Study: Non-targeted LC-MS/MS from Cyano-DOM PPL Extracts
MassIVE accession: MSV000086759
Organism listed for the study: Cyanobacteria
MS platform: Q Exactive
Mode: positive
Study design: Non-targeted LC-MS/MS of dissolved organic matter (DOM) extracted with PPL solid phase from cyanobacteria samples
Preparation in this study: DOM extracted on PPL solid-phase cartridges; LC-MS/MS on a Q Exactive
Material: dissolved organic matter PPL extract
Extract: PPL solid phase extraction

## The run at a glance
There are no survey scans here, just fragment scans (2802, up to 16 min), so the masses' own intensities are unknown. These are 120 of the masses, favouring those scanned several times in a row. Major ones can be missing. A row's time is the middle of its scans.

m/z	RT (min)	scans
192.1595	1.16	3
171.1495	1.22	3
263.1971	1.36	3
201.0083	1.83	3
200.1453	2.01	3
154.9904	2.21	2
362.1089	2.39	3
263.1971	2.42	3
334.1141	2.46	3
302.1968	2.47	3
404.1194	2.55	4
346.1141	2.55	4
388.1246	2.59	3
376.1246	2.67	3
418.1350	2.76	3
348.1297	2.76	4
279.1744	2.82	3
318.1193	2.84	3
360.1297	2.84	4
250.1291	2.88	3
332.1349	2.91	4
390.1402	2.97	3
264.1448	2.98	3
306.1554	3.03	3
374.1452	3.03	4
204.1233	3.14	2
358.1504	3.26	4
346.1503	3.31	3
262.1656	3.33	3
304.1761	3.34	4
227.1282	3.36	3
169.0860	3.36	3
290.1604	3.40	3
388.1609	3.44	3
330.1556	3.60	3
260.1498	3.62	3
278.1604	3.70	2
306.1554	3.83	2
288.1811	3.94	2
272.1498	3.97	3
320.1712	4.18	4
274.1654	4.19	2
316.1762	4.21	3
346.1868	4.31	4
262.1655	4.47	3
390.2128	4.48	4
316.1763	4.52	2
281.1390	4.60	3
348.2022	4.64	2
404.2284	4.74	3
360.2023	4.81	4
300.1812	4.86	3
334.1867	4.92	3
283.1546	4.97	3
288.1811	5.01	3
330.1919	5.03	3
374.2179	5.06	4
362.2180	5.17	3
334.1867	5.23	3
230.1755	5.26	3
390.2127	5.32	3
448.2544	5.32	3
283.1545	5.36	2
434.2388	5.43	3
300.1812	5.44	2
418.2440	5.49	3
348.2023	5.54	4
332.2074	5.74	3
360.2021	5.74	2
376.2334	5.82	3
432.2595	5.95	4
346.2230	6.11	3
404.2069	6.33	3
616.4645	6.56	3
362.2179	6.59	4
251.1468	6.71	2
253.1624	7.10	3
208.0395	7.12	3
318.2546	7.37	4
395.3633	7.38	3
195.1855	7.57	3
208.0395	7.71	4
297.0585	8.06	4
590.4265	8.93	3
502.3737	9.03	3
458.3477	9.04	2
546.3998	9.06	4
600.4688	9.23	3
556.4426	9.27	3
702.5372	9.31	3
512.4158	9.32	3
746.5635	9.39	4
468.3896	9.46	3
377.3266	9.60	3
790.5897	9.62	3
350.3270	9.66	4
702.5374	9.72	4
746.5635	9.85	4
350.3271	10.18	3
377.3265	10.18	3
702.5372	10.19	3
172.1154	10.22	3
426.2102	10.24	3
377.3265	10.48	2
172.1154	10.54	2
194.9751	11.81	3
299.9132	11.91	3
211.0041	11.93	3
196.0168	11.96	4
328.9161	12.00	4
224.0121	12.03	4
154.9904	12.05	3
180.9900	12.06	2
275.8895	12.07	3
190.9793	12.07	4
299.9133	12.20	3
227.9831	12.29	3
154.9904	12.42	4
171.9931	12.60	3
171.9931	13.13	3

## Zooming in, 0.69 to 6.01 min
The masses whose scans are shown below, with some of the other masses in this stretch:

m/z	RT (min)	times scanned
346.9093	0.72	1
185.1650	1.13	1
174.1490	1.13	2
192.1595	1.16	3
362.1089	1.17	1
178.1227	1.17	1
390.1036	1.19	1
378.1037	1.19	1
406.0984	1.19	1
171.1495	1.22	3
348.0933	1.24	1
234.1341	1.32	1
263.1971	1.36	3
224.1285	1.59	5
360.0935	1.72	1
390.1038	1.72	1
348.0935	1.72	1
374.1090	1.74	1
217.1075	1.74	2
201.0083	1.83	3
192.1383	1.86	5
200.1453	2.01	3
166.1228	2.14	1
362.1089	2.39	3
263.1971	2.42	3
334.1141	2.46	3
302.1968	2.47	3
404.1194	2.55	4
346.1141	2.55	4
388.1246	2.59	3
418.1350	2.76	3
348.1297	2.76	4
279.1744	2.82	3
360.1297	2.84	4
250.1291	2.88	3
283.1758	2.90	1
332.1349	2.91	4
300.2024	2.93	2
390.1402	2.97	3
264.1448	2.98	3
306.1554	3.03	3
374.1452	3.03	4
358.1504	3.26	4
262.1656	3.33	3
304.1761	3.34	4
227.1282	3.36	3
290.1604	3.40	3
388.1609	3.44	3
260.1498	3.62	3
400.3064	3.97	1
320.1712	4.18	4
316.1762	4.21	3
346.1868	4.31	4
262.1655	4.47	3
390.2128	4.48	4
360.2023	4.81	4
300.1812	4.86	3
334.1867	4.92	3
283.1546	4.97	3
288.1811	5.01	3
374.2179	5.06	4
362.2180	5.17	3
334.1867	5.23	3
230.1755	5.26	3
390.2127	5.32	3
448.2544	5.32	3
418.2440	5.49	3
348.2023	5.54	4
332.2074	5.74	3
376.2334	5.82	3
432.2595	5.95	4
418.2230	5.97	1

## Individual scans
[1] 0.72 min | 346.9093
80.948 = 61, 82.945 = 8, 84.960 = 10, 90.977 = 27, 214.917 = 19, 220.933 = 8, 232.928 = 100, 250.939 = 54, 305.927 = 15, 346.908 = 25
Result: Likely inorganic or metal-containing ion. (p = 0.80)

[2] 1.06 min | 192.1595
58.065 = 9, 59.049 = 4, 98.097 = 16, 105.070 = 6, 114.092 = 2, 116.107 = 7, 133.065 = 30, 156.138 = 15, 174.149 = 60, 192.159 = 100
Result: Mass differences fit H2O to 174.149, 2 H2O to 156.138. Likely Triisopropanolamine, CC(O)CN(CC(C)O)CC(C)O (C9H21NO3, [M+H]+). (p = 0.85). Class: Organonitrogen compounds.
Structure candidates for C9H21NO3 [M+H]+, most likely first: Triisopropanolamine, CC(O)CN(CC(C)O)CC(C)O, p=0.85; something else, p=0.15

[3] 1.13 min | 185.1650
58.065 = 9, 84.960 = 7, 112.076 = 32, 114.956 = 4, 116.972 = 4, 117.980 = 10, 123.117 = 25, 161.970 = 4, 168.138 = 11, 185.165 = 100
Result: The ion is C10H21N2O+. (p = 0.96)

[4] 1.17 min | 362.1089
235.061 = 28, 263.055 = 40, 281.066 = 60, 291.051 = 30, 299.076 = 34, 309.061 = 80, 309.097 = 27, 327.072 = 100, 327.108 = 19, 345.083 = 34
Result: C14H20NO10+; most likely C14H16O10 as [M+NH4]+. No structure assigned. (p = 0.99)

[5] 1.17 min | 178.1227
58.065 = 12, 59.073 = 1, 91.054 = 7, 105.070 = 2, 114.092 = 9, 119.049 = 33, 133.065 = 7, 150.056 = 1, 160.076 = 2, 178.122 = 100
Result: The ion is C11H16NO+. (p = 1.00).
Structure candidates for C11H16NO [M]+, most likely first: (3-formylphenyl)methyl-trimethylazanium, C[N+](C)(C)Cc1cccc(C=O)c1, p=0.17; (2-formylphenyl)methyl-trimethylazanium, C[N+](C)(C)Cc1ccccc1C=O, p=0.17; trimethyl(phenacyl)azanium, C[N+](C)(C)CC(=O)c1ccccc1, p=0.16; (4-formylphenyl)methyl-trimethylazanium, C[N+](C)(C)Cc1ccc(C=O)cc1, p=0.04; something else, p=0.46

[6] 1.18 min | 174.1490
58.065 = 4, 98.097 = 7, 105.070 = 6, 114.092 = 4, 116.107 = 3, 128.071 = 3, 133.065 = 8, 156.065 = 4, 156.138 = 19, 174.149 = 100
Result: Comes out with scan 2, and the two masses fit one molecule, C9H21NO3, as [M+H]+ there and [M+H-H2O]+ here. The ion is then C9H20NO2+.

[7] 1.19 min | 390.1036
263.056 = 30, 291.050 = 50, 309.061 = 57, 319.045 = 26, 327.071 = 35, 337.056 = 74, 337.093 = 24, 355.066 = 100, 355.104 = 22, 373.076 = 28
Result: C15H20NO11+; most likely C15H16O11 as [M+NH4]+. No structure assigned. (p = 1.00)

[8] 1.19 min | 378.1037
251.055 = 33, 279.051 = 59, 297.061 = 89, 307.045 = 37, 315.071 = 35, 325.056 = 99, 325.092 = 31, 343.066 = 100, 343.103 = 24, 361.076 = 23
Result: C14H20NO11+; most likely C14H16O11 as [M+NH4]+. No structure assigned. (p = 1.00)

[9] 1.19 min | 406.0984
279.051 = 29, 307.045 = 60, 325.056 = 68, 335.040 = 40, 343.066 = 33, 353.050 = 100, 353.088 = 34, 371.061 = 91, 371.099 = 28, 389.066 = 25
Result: C15H20NO12+; most likely C15H16O12 as [M+NH4]+. No structure assigned. (p = 0.99) Class: Carboxylic acids and derivatives.

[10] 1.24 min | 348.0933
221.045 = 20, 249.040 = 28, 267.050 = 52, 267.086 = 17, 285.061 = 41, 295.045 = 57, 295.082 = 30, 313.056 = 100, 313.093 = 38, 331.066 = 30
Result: C13H18NO10+; most likely C13H14O10 as [M+NH4]+. No structure assigned. (p = 0.99) Class: Carboxylic acids and derivatives.

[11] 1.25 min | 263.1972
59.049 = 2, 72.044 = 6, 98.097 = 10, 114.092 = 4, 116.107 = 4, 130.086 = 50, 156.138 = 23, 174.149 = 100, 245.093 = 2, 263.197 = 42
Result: C12H27N2O4+; most likely C12H26N2O4 as [M+H]+. No structure assigned. (p = 0.98)

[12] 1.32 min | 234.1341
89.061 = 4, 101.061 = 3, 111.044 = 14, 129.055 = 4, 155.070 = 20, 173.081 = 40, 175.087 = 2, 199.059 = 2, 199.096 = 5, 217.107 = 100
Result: The ion is C10H20NO5+. (p = 1.00)

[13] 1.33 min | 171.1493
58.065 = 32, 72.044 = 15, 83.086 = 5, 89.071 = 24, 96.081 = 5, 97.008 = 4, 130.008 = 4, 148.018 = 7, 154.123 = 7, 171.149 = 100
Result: C9H19N2O+; most likely C9H18N2O as [M+H]+. No structure assigned. (p = 0.83).
Structure candidates for C9H18N2O [M+H]+, most likely first: CC1(C)CC(=NO)CC(C)(C)N1, p=0.10; something else, p=0.90

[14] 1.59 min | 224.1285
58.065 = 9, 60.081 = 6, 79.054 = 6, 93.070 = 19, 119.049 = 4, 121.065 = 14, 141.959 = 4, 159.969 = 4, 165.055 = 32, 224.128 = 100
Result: The ion is C12H18NO3+. (p = 1.00)

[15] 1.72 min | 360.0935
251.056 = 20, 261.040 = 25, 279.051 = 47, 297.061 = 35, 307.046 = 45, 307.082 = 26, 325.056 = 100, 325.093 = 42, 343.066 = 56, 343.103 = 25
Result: Mass differences fit NH3 to 343.066, H2O + NH3 to 325.056. C14H18NO10+; most likely C14H14O10 as [M+NH4]+. No structure assigned. (p = 0.84)

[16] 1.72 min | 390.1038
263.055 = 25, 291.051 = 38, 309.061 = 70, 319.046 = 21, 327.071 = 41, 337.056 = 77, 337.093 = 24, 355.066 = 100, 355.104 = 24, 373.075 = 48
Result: C15H20NO11+; most likely C15H16O11 as [M+NH4]+. No structure assigned. (p = 1.00)

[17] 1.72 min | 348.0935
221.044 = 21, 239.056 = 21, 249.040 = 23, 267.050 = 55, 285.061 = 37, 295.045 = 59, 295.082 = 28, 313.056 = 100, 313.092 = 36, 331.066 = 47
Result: C13H18NO10+; most likely C13H14O10 as [M+NH4]+. No structure assigned. (p = 0.99) Class: Carboxylic acids and derivatives.

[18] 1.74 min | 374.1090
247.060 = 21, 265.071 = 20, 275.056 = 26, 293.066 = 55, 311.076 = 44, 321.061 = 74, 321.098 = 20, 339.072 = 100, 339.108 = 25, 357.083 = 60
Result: C15H20NO10+; most likely C15H16O10 as [M+NH4]+. No structure assigned. (p = 0.96)

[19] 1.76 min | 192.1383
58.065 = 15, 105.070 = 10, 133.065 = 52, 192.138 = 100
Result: The ion is C12H18NO+. (p = 0.91)

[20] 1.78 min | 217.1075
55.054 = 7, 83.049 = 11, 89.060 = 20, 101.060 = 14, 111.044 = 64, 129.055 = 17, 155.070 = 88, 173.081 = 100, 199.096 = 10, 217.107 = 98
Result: The ion is C10H17O5+. (p = 0.99)

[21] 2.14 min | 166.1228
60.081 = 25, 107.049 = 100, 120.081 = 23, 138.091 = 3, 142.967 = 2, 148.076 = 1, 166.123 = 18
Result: The ion is C10H16NO+. (p = 1.00)

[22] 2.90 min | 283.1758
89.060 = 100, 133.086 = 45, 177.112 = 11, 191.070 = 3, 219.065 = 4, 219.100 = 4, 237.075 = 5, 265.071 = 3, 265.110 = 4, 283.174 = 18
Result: Likely Hexaethylene glycol, OCCOCCOCCOCCOCCOCCO (C12H26O7, [M+H]+). (p = 0.80). Class: Organooxygen compounds.
Structure candidates for C12H26O7 [M+H]+, most likely first: Hexaethylene glycol, OCCOCCOCCOCCOCCOCCO, p=0.80; something else, p=0.20

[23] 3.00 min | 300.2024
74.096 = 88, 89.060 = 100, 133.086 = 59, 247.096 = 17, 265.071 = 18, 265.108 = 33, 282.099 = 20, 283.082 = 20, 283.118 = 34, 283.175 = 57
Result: Comes out with scan 22, and together they fit one molecule, C12H26O7, as [M+H]+ there and [M+NH4]+ here. The ion is then C12H30NO7+.

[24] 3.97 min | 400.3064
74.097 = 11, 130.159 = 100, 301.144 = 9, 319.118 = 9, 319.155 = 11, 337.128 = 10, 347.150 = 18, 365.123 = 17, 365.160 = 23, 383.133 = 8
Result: Ion formula probably C22H42NO5+. (p = 0.65)

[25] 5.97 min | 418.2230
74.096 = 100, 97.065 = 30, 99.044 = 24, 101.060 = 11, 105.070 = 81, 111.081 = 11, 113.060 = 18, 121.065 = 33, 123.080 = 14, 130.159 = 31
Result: Fragments with one fitting formula: 130.159 C8H20N+, 105.070 C8H9+, 99.044 C5H7O2+, 97.065 C6H9O+, 74.096 C4H12N+. Candidate ion formulas, none certain: C23H32NO6+, score 0.76.

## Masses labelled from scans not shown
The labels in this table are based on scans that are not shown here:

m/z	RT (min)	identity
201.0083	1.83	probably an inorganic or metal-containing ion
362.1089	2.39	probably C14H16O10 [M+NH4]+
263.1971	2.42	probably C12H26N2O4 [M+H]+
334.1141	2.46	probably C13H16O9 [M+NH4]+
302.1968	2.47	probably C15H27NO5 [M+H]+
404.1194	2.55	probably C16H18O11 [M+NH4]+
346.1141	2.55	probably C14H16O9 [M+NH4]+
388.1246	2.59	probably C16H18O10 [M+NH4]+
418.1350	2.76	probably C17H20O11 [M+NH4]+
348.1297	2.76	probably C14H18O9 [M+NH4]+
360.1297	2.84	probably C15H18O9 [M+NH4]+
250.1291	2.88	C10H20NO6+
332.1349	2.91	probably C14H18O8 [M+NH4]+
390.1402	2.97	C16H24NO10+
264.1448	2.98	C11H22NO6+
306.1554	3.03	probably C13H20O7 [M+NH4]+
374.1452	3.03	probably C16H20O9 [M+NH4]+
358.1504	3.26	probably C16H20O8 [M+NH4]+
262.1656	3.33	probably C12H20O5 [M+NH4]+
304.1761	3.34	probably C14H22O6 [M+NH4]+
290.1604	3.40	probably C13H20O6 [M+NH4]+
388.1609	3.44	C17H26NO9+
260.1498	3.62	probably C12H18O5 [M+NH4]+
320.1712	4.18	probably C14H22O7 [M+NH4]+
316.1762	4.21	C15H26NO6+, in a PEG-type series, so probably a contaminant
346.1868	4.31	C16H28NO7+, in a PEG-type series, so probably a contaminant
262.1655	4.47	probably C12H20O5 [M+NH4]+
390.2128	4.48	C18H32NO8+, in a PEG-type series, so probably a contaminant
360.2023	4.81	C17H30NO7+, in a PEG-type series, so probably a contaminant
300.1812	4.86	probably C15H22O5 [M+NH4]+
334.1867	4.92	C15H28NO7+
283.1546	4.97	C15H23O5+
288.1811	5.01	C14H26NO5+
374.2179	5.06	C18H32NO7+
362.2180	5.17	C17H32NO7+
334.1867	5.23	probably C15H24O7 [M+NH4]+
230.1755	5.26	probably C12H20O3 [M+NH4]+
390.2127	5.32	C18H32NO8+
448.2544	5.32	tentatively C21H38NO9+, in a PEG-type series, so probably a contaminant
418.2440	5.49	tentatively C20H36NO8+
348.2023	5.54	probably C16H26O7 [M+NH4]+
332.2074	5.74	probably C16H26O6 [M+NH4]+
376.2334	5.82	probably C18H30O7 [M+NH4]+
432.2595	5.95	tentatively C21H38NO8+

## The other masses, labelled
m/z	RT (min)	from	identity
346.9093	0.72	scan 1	probably an inorganic or metal-containing ion
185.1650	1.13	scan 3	C10H21N2O+
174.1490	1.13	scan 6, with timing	probably [M+H-H2O]+ of the molecule that gives 192.1595 (likely Triisopropanolamine), usually a lab contaminant
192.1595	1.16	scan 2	likely Triisopropanolamine, C9H21NO3 [M+H]+, usually a lab contaminant
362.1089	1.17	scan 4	probably C14H16O10 [M+NH4]+
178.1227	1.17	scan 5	C11H16NO+
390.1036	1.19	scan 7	probably C15H16O11 [M+NH4]+
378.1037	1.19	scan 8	probably C14H16O11 [M+NH4]+
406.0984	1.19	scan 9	probably C15H16O12 [M+NH4]+
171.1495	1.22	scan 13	probably C9H18N2O [M+H]+
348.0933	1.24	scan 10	probably C13H14O10 [M+NH4]+
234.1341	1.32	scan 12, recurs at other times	C10H20NO5+ (perhaps background, or a peak's tail)
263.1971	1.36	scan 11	probably C12H26N2O4 [M+H]+
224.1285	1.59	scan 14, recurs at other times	C12H18NO3+ (perhaps background, or a peak's tail)
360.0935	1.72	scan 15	probably C14H14O10 [M+NH4]+
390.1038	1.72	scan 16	probably C15H16O11 [M+NH4]+
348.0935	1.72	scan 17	probably C13H14O10 [M+NH4]+
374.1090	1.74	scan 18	probably C15H16O10 [M+NH4]+
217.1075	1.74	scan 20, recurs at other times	C10H17O5+ (perhaps background, or a peak's tail)
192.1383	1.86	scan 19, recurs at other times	C12H18NO+ (perhaps background, or a peak's tail)
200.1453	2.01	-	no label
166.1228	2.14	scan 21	C10H16NO+
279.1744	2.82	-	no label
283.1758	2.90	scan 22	likely Hexaethylene glycol, C12H26O7 [M+H]+, usually a lab contaminant
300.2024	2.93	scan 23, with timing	probably [M+NH4]+ of the molecule that gives 283.1758 (likely Hexaethylene glycol), usually a lab contaminant
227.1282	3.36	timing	probably [M+H-H2O]+ of the molecule that gives 262.1656 (C12H20O5)
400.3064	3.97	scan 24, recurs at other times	tentatively C22H42NO5+ (perhaps background, or a peak's tail)
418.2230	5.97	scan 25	no label

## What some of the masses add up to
- At 1.16 min, 2 masses probably come from one molecule, likely Triisopropanolamine (C9H21NO3), usually a lab contaminant: 192.1595 [M+H]+ and 174.1490 [M+H-H2O]+.
- At 2.90 min, 2 masses probably come from one molecule, likely Hexaethylene glycol (C12H26O7), usually a lab contaminant: 283.1758 [M+H]+ and 300.2024 [M+NH4]+.
- At 3.33 min, 2 masses probably come from one molecule, C12H20O5: 262.1656 [M+NH4]+ and 227.1282 [M+H-H2O]+.